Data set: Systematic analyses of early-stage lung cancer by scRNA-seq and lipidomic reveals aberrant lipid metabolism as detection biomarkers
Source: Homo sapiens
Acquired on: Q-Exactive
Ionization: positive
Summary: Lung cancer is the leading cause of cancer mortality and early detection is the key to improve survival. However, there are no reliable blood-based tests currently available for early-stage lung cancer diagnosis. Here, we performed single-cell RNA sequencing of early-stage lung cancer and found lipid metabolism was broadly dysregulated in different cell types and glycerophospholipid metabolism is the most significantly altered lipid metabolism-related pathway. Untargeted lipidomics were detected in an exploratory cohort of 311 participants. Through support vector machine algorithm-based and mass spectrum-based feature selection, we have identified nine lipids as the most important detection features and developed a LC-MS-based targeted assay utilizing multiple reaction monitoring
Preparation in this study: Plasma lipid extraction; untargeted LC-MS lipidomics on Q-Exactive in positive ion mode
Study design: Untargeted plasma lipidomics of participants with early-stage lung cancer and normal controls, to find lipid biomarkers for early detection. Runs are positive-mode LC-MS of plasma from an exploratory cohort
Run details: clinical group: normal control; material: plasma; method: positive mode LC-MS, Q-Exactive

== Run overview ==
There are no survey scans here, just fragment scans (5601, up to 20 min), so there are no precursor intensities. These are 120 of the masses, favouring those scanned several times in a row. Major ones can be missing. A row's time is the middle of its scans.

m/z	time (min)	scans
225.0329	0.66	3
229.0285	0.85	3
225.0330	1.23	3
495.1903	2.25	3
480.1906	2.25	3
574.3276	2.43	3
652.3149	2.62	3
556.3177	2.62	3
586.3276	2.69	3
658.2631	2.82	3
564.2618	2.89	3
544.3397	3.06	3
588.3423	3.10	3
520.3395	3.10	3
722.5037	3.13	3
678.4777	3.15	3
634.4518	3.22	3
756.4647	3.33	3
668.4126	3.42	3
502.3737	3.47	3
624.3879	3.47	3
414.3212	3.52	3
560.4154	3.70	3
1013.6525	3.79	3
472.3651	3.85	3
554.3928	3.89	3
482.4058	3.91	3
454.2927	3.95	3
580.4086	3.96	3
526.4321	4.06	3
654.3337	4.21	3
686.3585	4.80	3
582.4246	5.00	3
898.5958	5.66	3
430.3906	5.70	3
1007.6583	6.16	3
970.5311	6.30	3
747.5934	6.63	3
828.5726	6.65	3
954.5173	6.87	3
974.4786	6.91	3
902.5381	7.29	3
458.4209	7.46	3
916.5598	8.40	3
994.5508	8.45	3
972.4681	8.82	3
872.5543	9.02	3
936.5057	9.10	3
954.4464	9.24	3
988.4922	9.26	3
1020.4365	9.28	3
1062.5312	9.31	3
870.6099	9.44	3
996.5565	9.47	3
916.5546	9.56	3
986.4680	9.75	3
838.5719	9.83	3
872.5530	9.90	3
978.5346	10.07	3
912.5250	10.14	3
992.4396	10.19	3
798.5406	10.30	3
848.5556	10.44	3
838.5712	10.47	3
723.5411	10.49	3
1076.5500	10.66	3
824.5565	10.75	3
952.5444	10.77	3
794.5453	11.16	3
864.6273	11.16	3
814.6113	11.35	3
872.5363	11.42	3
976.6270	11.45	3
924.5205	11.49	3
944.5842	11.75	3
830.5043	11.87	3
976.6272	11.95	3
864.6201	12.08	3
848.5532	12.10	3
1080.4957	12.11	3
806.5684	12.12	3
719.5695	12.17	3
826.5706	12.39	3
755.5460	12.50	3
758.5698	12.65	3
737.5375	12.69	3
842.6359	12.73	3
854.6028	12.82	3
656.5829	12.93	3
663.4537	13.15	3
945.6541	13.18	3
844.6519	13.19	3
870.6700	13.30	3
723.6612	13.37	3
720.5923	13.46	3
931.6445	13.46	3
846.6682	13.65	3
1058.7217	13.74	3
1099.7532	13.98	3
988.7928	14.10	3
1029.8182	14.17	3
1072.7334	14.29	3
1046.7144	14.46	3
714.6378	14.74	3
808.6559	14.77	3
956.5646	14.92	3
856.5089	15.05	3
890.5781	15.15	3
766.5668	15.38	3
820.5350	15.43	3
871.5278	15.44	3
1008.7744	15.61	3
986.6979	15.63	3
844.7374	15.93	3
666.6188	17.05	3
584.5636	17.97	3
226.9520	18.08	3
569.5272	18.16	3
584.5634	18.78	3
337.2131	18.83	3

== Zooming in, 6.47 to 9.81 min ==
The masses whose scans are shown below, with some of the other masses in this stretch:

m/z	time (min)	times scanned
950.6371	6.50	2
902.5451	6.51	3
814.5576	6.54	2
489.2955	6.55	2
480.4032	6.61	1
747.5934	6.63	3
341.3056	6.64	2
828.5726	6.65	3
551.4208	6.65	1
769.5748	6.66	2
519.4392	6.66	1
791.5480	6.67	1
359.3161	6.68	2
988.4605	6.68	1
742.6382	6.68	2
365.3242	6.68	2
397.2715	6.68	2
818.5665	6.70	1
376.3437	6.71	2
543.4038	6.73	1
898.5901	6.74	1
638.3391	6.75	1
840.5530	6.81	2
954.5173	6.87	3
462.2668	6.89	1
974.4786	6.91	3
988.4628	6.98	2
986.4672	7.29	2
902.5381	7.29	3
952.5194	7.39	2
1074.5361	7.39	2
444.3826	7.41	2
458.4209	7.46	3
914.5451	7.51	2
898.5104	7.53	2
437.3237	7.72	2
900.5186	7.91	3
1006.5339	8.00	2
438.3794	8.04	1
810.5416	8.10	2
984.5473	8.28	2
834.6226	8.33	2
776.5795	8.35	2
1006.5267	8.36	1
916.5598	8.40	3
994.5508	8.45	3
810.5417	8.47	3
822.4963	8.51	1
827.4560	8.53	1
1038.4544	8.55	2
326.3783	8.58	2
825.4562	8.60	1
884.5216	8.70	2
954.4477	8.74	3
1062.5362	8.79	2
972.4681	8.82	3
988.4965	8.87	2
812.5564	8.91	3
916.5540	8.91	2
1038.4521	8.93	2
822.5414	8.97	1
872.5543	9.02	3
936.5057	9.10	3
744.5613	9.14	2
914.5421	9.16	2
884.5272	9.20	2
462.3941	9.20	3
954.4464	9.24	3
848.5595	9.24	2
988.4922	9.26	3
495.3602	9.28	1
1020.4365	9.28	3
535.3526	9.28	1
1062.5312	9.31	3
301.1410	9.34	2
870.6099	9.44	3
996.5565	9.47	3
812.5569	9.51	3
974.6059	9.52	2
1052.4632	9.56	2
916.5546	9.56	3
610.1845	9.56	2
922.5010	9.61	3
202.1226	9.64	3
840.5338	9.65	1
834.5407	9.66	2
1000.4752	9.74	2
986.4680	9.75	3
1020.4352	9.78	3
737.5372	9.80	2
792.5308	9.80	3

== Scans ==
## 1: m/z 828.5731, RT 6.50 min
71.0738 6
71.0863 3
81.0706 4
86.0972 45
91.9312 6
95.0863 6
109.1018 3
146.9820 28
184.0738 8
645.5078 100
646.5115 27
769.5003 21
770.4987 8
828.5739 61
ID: Tentatively the lipid PC 35:1;O2 (C43H84NO10P, [M+Na]+). Confidence 0.58.
Peak assignments: m/z 828.5739 C43H84NNaO10P+ precursor; m/z 770.4987 C39H74NNaO10P+ (C4H10 lost); m/z 769.5003 C40H75NaO10P+ (C3H9N lost); m/z 146.9820 C2H5NaO4P+; m/z 95.0863 C7H11+; m/z 86.0972 C5H12N+

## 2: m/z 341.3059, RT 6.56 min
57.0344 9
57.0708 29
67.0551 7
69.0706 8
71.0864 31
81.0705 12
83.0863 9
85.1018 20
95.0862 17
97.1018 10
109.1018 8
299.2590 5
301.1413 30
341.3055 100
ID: Likely the lipid MG 18:0 (C21H42O4, [M+H-H2O]+). A better scan would help confirm this. Confidence 0.72.
Peak assignments: m/z 341.3055 C21H41O3+ precursor; m/z 299.2590 C18H35O3+ (C3H6 lost); m/z 109.1018 C8H13+; m/z 97.1018 C7H13+; m/z 95.0862 C7H11+; m/z 85.1018 C6H13+; m/z 83.0863 C6H11+; m/z 81.0705 C6H9+; m/z 71.0864 C5H11+; m/z 69.0706 C5H9+; m/z 67.0551 C5H7+; m/z 57.0708 C4H9+; m/z 57.0344 C3H5O+

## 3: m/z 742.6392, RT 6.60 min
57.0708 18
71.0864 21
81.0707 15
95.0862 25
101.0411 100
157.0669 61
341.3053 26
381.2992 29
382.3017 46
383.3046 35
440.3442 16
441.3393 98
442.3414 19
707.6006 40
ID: Small ions: 95.0862 C7H11+, 81.0707 C6H9+, 71.0864 C5H11+, 57.0708 C4H9+.

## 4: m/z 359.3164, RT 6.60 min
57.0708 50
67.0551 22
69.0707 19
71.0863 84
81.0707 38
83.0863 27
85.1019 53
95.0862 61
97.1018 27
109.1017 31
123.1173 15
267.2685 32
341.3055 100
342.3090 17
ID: Comes out with scan 2, and the two masses fit one molecule, C21H42O4, as [M+H-H2O]+ there and [M+H]+ here. C21H42O4, seen as [M+H]+: MG 18:0. The spectrum gives chain length, not branching or attachment site.
Peak assignments: m/z 341.3055 C21H41O3+ (H2O lost); m/z 267.2685 C18H35O+ (C3H8O3 lost); m/z 123.1173 C9H15+; m/z 109.1017 C8H13+; m/z 97.1018 C7H13+; m/z 95.0862 C7H11+; m/z 85.1019 C6H13+; m/z 83.0863 C6H11+; m/z 81.0707 C6H9+; m/z 71.0863 C5H11+; m/z 69.0707 C5H9+; m/z 67.0551 C5H7+; m/z 57.0708 C4H9+

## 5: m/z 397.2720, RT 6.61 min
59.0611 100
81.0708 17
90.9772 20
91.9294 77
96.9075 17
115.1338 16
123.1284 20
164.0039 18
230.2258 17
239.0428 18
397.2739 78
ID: The ion is C21H42KO4+. This ion alone may not settle the call. Some main peaks are unassigned, so the spectrum may be mixed.

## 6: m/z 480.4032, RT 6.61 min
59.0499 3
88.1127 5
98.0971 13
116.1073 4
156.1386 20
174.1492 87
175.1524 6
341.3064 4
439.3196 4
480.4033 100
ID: Ion C27H55NNaO4+, likely [M+Na]+ of C27H55NO4; structure open. Confidence 0.71.
Peak assignments: m/z 480.4033 C27H55NNaO4+ precursor; m/z 341.3064 C21H41O3+; m/z 174.1492 C9H20NO2+; m/z 156.1386 C9H18NO+; m/z 116.1073 C6H14NO+; m/z 98.0971 C6H12N+; m/z 88.1127 C5H14N+

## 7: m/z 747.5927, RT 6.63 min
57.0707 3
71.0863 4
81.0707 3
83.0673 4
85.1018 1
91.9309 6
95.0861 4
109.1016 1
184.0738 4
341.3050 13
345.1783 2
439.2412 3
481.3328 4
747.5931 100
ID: Small ions: 109.1016 C8H13+, 95.0861 C7H11+, 85.1018 C6H13+, 81.0707 C6H9+, 71.0863 C5H11+, 57.0707 C4H9+.

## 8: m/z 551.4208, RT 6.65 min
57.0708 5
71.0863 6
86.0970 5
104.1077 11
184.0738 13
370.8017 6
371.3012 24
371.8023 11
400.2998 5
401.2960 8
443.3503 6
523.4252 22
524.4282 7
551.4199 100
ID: Tentative composition C28H60N2O6P+. A better scan would help confirm this.

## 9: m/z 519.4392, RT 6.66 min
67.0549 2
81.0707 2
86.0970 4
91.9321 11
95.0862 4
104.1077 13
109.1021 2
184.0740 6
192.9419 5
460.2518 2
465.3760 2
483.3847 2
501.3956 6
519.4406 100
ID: Small ions: 109.1021 C8H13+, 104.1077 C5H14NO+, 95.0862 C7H11+, 86.0970 C5H12N+, 81.0707 C6H9+, 67.0549 C5H7+. Often a marker: 104.1077 (choline); isomers are possible.

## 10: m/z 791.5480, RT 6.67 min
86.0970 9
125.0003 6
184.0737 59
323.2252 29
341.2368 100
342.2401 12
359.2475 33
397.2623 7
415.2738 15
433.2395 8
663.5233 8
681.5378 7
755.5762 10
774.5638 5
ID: Losses from the precursor: HCl to 755.5762. Small ions: 86.0970 C5H12N+.

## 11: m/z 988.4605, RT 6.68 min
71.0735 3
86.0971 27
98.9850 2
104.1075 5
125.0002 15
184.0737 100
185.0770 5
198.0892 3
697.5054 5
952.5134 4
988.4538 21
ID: Small ions: 104.1075 C5H14NO+, 86.0971 C5H12N+.

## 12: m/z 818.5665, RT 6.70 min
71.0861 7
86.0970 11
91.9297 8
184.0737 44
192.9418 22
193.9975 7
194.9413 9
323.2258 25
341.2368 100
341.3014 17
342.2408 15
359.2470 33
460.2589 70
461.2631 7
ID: Small ions: 86.0970 C5H12N+, 71.0861 C5H11+.

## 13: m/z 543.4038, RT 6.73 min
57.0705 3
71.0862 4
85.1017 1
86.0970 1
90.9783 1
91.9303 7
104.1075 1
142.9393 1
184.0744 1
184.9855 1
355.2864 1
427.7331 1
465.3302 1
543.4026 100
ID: Small ions: 104.1075 C5H14NO+, 86.0970 C5H12N+, 85.1017 C6H13+, 71.0862 C5H11+, 57.0705 C4H9+.

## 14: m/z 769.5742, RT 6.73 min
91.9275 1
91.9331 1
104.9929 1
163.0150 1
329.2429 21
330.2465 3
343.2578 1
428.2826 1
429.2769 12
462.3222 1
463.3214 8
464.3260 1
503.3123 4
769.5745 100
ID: Tentative composition C42H83NaO8P+. This ion alone may not settle the call. Confidence 0.68.

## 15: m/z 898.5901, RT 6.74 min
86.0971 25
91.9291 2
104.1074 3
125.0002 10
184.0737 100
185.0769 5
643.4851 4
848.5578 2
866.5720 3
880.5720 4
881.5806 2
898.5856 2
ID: Likely the lipid PC 44:10;O (C52H84NO9P, [M+H]+). Confidence 0.84.
Peak assignments: m/z 125.0002 C2H6O4P+; m/z 86.0971 C5H12N+

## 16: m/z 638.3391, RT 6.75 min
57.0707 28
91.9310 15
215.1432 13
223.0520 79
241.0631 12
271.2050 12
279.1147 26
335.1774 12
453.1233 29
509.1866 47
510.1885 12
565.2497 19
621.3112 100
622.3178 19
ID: Tentative composition C33H54NO7P2+. Confidence 0.67.
Peak assignments: m/z 622.3178 C33H52O7P2+•; m/z 621.3112 C33H51O7P2+ (NH3 lost); m/z 565.2497 C29H43O7P2+ (C4H11N lost); m/z 509.1866 C25H35O7P2+; m/z 453.1233 C21H27O7P2+; m/z 271.2050 C19H27O+; m/z 241.0631 C11H14O4P+; m/z 215.1432 C15H19O+; m/z 57.0707 C4H9+
Ranked candidates for C33H50O7P2 [M+NH4]+: CC(C)(C)c1ccc(OP2OCC3(CO2)COP(=O)(Oc2ccc(C(C)(C)C)cc2C(C)(C)C)OC3)c(C(C)(C)C)c1 (0.45); something else (0.55)

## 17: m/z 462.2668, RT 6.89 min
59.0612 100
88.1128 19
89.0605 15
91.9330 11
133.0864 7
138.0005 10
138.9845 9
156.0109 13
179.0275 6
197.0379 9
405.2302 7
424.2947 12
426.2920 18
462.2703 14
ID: Losses from the precursor: HCl to 426.2920. Small ions: 89.0605 C4H9O2+, 88.1128 C5H14N+, 59.0612 C2H7N2+.

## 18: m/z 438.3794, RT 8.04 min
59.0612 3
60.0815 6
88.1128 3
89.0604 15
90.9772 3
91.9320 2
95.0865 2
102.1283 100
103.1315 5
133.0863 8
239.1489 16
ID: Tentative composition C23H52NO6+. Confidence 0.76. Likely class: Organooxygen compounds.
Peak assignments: m/z 239.1489 C10H23O6+

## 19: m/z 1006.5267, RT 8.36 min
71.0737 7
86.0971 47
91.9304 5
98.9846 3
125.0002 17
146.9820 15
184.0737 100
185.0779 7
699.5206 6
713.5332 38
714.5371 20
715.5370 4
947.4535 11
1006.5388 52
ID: Losses from the precursor: C3H9N to 947.4535. Small ions: 86.0971 C5H12N+.

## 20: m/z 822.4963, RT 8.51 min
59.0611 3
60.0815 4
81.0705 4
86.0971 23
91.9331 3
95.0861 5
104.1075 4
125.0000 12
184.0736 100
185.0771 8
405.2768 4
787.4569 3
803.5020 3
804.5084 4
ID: Small ions: 95.0861 C7H11+, 86.0971 C5H12N+.

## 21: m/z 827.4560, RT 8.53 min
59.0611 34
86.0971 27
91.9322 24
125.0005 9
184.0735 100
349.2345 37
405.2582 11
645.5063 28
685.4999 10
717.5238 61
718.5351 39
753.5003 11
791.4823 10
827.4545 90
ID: Small ions: 86.0971 C5H12N+, 59.0611 C2H7N2+.

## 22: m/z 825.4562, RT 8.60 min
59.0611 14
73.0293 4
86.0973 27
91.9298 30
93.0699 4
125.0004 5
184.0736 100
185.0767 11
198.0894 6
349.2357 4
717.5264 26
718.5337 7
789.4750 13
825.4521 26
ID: Small ions: 86.0973 C5H12N+, 59.0611 C2H7N2+.

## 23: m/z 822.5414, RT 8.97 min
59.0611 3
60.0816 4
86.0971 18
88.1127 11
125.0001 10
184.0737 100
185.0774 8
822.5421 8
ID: Small ions: 88.1127 C5H14N+, 86.0971 C5H12N+.

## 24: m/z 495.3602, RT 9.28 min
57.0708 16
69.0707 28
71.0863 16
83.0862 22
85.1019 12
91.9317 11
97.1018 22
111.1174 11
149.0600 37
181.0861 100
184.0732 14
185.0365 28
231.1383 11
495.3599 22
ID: Tentative composition C30H52ClO3+. Confidence 0.52.
Peak assignments: m/z 495.3599 C30H52ClO3+ precursor; m/z 231.1383 C15H19O2+; m/z 185.0365 C9H10ClO2+; m/z 181.0861 C10H13O3+; m/z 149.0600 C9H9O2+; m/z 111.1174 C8H15+; m/z 97.1018 C7H13+; m/z 85.1019 C6H13+; m/z 83.0862 C6H11+; m/z 71.0863 C5H11+; m/z 69.0707 C5H9+; m/z 57.0708 C4H9+

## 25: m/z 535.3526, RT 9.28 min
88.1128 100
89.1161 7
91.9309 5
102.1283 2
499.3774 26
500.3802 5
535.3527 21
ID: Losses from the precursor: HCl to 499.3774. Small ions: 88.1128 C5H14N+.

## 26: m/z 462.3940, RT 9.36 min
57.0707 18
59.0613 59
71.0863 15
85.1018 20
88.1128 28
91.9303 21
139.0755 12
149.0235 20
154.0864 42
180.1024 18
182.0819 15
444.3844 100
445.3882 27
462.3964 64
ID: Tentative composition C29H52NO3+. A better scan would help confirm this. Confidence 0.89.
Peak assignments: m/z 462.3964 C29H52NO3+ precursor; m/z 444.3844 C29H50NO2+ (H2O lost); m/z 182.0819 C9H12NO3+; m/z 180.1024 C10H14NO2+; m/z 154.0864 C8H12NO2+; m/z 149.0235 C8H5O3+; m/z 139.0755 C8H11O2+; m/z 88.1128 C5H14N+; m/z 85.1018 C6H13+; m/z 71.0863 C5H11+; m/z 57.0707 C4H9+

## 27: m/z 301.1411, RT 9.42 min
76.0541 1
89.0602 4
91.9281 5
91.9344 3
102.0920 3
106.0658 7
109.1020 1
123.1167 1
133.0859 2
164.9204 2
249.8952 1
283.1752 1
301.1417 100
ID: Small ions: 109.1020 C8H13+, 106.0658 C7H8N+, 89.0602 C4H9O2+. Often a marker: 89.0602 (polyethylene glycol unit); isomers are possible.

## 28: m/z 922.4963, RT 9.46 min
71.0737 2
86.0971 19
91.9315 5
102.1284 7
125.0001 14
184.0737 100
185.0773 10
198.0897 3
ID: Small ions: 102.1284 C6H16N+, 86.0971 C5H12N+.

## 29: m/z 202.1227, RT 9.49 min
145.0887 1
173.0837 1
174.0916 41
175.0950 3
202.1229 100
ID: [M+H]+ of C13H15NO; best candidate, uncertain: 6-ethoxy-2,4-dimethylquinoline, CCOc1ccc2nc(C)cc(C)c2c1. Confidence 0.67. Likely class: Quinolines and derivatives.
Peak assignments: m/z 202.1229 C13H16NO+ precursor; m/z 174.0916 C11H12NO+ (C2H4 lost)
Ranked candidates for C13H15NO [M+H]+: 6-ethoxy-2,4-dimethylquinoline, CCOc1ccc2nc(C)cc(C)c2c1 (0.67); something else (0.33)

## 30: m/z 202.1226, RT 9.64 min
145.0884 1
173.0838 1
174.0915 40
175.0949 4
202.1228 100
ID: [M+H]+ of C13H15NO; best candidate, uncertain: 6-ethoxy-2,4-dimethylquinoline, CCOc1ccc2nc(C)cc(C)c2c1. Confidence 0.66.
Peak assignments: m/z 202.1228 C13H16NO+ precursor; m/z 174.0915 C11H12NO+ (C2H4 lost)
Ranked candidates for C13H15NO [M+H]+: 6-ethoxy-2,4-dimethylquinoline, CCOc1ccc2nc(C)cc(C)c2c1 (0.66); something else (0.34)

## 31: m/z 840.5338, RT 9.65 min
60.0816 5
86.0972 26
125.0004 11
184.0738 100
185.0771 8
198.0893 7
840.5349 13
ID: Small ions: 86.0972 C5H12N+, 60.0816 C3H10N+.

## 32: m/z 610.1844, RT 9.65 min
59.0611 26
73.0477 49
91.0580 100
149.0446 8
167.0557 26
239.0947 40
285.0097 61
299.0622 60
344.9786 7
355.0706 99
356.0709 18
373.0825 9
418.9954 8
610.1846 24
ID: Reads as siloxane background ion. Confidence 0.95.

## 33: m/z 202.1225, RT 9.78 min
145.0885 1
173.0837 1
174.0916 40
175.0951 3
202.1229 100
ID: [M+H]+ of C13H15NO; best candidate, uncertain: 6-ethoxy-2,4-dimethylquinoline, CCOc1ccc2nc(C)cc(C)c2c1. Confidence 0.67. Likely class: Quinolines and derivatives.
Peak assignments: m/z 202.1229 C13H16NO+ precursor; m/z 174.0916 C11H12NO+ (C2H4 lost)
Ranked candidates for C13H15NO [M+H]+: 6-ethoxy-2,4-dimethylquinoline, CCOc1ccc2nc(C)cc(C)c2c1 (0.67); something else (0.33)

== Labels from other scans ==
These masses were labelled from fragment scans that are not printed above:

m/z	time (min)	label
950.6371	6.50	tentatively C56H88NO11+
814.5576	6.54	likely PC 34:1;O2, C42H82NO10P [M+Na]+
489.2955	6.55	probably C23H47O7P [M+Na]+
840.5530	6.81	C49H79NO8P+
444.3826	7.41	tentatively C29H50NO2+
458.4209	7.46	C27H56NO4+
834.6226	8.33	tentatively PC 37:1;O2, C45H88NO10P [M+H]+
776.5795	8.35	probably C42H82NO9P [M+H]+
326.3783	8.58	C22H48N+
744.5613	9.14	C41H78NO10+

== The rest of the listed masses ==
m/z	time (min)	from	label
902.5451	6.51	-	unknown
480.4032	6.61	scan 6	probably C27H55NO4 [M+Na]+
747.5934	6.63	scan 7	unknown
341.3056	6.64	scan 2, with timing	probably [M+H-H2O]+ of the molecule that gives 359.3161 (putatively MG 18:0)
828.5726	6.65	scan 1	tentatively PC 35:1;O2, C43H84NO10P [M+Na]+
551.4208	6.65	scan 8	tentatively C28H60N2O6P+
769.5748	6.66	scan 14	tentatively C42H83NaO8P+
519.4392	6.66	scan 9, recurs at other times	unknown (perhaps background, or a peak's tail)
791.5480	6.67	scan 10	unknown
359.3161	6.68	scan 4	putatively MG 18:0, C21H42O4 [M+H]+
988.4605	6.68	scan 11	unknown
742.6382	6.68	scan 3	unknown
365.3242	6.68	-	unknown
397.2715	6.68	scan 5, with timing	probably [M+K]+ of the molecule that gives 359.3161 (putatively MG 18:0)
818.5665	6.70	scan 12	unknown
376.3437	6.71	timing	probably [M+NH4]+ of the molecule that gives 359.3161 (putatively MG 18:0)
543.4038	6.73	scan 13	unknown
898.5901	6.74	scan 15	likely PC 44:10;O, C52H84NO9P [M+H]+
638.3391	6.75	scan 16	tentatively C33H54NO7P2+
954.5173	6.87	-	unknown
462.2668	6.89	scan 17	unknown
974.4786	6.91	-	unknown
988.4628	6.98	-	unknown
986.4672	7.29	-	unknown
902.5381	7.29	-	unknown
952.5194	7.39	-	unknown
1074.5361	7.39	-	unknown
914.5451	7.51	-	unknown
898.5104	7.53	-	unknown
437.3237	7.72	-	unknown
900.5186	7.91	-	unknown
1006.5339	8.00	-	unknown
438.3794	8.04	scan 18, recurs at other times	tentatively C23H52NO6+ (perhaps background, or a peak's tail)
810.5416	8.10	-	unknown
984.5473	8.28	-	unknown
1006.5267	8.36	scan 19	unknown
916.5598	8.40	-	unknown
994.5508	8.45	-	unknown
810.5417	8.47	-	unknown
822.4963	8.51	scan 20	unknown
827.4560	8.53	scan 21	unknown
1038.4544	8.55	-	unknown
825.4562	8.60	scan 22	unknown
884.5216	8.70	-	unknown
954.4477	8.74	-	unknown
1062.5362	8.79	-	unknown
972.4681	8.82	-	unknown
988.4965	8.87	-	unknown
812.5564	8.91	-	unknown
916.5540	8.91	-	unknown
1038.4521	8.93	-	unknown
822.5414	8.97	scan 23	unknown
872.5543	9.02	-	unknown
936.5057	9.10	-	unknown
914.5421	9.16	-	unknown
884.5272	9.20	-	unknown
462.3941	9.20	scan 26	tentatively C29H52NO3+
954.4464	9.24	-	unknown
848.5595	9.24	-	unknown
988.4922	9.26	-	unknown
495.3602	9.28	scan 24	tentatively C30H52ClO3+
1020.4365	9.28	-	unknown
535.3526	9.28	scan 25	unknown
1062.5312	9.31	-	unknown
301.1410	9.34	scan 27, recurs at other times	unknown (perhaps background, or a peak's tail)
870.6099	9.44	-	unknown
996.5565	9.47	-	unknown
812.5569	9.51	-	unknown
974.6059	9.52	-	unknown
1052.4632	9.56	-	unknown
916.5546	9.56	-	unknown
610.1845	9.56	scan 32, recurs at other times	probably a siloxane background ion (perhaps background, or a peak's tail)
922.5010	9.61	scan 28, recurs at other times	unknown (perhaps background, or a peak's tail)
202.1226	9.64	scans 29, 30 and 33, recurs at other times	tentatively 6-ethoxy-2,4-dimethylquinoline, C13H15NO [M+H]+ (perhaps background, or a peak's tail)
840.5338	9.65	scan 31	unknown
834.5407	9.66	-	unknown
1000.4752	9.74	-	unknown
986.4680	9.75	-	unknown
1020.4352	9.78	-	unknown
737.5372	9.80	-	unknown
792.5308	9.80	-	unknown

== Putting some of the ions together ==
- At 6.68 min, 4 masses probably come from one molecule, putatively MG 18:0 (C21H42O4): 359.3161 [M+H]+, 376.3437 [M+NH4]+, 397.2715 [M+K]+ and 341.3056 [M+H-H2O]+.